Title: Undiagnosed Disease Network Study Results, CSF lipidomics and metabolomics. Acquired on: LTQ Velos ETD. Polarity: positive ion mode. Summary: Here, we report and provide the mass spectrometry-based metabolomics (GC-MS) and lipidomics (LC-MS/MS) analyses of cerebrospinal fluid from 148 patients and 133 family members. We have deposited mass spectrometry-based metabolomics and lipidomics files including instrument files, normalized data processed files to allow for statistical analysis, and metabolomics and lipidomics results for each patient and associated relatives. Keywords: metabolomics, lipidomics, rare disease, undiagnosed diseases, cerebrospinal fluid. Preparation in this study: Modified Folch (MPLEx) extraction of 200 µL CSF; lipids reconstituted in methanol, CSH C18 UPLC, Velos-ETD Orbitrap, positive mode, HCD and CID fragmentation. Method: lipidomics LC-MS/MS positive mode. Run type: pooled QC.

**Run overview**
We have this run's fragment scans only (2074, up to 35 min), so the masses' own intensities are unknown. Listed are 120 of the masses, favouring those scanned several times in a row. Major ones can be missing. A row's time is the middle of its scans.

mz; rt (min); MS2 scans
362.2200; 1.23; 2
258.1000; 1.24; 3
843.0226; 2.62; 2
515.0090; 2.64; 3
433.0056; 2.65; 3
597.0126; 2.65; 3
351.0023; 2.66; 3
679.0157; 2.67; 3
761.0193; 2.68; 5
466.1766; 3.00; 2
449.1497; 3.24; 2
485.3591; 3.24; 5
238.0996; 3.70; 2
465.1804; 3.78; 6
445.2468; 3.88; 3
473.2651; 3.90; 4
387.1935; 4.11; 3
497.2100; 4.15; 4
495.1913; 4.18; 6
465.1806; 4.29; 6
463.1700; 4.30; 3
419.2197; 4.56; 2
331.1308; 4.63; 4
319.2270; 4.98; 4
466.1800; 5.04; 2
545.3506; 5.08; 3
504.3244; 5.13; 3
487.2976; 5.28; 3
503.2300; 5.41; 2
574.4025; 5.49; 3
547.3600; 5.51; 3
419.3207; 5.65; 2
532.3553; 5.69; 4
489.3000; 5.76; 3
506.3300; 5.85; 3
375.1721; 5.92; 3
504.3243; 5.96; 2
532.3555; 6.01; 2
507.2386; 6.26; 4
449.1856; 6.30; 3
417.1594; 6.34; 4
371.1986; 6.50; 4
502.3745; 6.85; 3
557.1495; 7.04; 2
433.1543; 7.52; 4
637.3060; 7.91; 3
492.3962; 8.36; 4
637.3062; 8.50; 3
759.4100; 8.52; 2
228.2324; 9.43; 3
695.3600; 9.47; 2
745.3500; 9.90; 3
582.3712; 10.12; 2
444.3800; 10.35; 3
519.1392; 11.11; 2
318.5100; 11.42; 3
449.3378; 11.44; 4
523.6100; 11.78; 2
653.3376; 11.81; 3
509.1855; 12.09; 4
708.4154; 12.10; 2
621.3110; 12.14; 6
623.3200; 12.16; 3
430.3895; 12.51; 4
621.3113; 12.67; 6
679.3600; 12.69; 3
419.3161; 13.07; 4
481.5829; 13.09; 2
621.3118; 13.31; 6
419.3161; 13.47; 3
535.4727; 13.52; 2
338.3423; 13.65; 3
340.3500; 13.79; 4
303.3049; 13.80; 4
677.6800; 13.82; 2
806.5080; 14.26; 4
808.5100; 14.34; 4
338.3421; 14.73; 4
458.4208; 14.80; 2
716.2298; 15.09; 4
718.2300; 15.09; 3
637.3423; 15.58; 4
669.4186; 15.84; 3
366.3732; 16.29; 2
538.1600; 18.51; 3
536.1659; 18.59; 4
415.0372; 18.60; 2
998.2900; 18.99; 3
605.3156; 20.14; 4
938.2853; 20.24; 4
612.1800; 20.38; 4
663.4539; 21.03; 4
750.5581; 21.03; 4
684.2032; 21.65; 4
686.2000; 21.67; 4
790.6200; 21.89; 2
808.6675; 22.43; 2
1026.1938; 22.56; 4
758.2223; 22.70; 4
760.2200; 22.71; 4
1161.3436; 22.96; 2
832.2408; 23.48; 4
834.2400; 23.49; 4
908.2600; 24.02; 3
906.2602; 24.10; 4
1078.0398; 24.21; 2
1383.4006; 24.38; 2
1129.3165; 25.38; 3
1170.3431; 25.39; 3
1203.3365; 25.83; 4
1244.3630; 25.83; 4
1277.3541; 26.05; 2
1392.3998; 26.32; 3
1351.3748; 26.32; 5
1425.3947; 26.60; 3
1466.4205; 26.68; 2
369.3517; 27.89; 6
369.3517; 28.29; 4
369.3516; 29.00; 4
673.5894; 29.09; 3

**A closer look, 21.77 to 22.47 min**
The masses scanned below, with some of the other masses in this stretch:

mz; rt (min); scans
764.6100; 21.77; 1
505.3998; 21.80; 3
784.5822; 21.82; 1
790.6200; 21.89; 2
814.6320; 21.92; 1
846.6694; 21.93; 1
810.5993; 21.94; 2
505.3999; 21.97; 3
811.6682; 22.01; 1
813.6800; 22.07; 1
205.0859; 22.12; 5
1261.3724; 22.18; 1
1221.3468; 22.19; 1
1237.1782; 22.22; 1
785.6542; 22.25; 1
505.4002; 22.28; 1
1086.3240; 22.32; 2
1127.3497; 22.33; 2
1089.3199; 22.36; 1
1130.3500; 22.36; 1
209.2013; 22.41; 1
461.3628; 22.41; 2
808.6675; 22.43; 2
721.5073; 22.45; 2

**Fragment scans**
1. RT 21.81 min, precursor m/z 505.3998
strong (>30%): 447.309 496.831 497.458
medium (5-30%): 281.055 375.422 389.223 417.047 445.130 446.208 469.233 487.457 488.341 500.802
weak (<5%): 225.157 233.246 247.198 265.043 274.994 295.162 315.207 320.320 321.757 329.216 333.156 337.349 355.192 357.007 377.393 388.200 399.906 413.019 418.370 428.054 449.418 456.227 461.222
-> Ion formula probably C30H53N2O4+. A better scan would help confirm this. Some main peaks are unassigned, so the spectrum may be mixed.

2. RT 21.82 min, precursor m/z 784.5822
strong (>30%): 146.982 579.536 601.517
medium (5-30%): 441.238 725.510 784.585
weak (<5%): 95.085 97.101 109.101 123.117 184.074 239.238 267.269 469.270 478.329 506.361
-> Ion formula probably C42H84NNaO8P+.
Annotated peaks: 784.585 C42H84NNaO8P+ (precursor); 725.510 C39H75NaO8P+; 601.517 C37H70NaO4+; 579.536 C37H71O4+; 441.238 C21H39NaO6P+; 146.982 C2H5NaO4P+

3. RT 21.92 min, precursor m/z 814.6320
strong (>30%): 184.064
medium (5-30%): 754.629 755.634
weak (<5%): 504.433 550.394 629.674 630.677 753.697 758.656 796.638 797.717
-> The ion is C46H89NO8P+. A better scan would help confirm this.

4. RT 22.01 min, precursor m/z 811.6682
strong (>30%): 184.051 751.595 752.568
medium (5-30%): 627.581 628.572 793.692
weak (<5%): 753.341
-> Ion formula probably C47H92N2O6P+. A better scan would help confirm this.

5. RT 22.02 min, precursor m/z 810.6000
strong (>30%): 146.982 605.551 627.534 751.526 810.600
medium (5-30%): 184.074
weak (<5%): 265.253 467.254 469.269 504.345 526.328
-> Ion formula probably C44H86NNaO8P+. A better scan would help confirm this.
Annotated peaks: 810.600 C44H86NNaO8P+ (precursor); 751.526 C41H77NaO8P+; 627.534 C39H72NaO4+; 605.551 C39H73O4+; 467.254 C23H41NaO6P+; 146.982 C2H5NaO4P+

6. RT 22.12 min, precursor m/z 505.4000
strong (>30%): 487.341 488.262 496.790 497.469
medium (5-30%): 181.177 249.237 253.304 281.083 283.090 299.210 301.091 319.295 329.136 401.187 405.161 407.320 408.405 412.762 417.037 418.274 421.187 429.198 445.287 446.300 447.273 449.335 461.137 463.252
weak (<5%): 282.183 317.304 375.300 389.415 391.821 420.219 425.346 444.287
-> Ion formula probably C30H53N2O4+. A better scan would help confirm this. Some main peaks are unassigned, so the spectrum may be mixed.

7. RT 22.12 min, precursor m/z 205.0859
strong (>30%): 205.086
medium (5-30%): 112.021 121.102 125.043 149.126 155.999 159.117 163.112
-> Ion formula probably C12H13O3+. A better scan would help confirm this.

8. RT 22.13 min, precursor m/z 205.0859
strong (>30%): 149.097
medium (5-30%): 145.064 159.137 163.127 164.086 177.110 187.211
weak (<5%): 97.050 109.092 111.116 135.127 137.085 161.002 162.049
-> Ion formula probably C12H13O3+.
Annotated peaks: 149.097 C10H13O+; 145.064 C10H9O+
Candidates for C12H12O3 [M+H]+, with the chance of each: 4-ethyl-7-methoxycoumarin, CCc1cc(=O)oc2cc(OC)ccc12, p=0.16; O=Cc1oc2c(c1C1CC1)C(=O)CCC2, p=0.12; 8-methoxy-4,6-dimethylchromen-2-one, COc1cc(C)cc2c(C)cc(=O)oc12, p=0.05; none of these, p=0.67

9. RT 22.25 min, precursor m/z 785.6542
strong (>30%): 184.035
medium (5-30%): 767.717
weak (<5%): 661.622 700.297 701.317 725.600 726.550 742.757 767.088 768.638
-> Ion formula probably C45H90N2O6P+. A better scan would help confirm this.

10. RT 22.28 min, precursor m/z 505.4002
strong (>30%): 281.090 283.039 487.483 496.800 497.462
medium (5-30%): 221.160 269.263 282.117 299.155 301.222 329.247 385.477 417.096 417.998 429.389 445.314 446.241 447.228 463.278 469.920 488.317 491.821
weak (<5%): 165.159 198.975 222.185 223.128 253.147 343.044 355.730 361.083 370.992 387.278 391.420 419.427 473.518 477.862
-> Ion formula probably C30H53N2O4+. A better scan would help confirm this. Some main peaks are unassigned, so the spectrum may be mixed.

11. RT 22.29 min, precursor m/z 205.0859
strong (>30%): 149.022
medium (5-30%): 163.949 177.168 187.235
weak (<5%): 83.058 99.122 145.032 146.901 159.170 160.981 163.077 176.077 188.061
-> The ion is C12H13O3+. A better scan would help confirm this.

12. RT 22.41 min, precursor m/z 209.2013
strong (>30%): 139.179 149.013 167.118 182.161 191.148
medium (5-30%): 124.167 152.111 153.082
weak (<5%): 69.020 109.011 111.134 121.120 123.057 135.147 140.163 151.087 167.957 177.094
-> The ion is C13H25N2+. A better scan would help confirm this. Some main peaks are unassigned, so the spectrum may be mixed.

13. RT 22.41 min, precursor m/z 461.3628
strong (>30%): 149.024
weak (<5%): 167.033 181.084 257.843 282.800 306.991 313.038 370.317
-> Ion formula probably C29H49O4+. Class: Benzene and substituted derivatives.
Annotated peaks: 149.024 C8H5O3+

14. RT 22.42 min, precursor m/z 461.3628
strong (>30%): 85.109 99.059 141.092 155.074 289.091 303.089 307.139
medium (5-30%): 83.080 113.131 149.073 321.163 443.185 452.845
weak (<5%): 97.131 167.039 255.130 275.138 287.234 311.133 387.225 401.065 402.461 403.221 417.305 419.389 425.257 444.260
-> Ion formula probably C29H49O4+. A better scan would help confirm this. Some main peaks are unassigned, so the spectrum may be mixed.

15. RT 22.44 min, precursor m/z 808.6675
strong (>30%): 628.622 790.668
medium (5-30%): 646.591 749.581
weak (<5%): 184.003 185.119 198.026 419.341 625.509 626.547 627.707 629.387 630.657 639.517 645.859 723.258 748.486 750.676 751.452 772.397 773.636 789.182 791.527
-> Ion formula probably C48H90NO8+. A better scan would help confirm this.

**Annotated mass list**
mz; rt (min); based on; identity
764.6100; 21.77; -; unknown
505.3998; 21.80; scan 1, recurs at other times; tentatively C30H53N2O4+ (the spectrum may be mixed) (perhaps background, or a peak's tail)
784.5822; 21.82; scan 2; tentatively C42H84NNaO8P+
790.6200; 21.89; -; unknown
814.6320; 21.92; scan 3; probably C46H89NO8P+
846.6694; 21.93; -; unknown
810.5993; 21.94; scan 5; tentatively C44H86NNaO8P+
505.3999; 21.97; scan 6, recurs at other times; tentatively C30H53N2O4+ (the spectrum may be mixed) (perhaps background, or a peak's tail)
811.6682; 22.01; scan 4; tentatively C47H92N2O6P+
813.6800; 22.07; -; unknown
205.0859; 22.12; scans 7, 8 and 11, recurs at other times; tentatively C12H13O3+ (perhaps background, or a peak's tail)
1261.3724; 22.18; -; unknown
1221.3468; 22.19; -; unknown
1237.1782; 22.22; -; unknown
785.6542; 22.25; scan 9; tentatively C45H90N2O6P+
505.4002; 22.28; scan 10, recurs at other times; tentatively C30H53N2O4+ (the spectrum may be mixed) (perhaps background, or a peak's tail)
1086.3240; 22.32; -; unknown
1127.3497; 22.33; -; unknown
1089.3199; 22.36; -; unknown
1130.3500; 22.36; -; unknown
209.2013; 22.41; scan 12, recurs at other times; probably C13H25N2+ (the spectrum may be mixed) (perhaps background, or a peak's tail)
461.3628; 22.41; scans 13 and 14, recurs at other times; tentatively C29H49O4+ (perhaps background, or a peak's tail)
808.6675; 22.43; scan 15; tentatively C48H90NO8+
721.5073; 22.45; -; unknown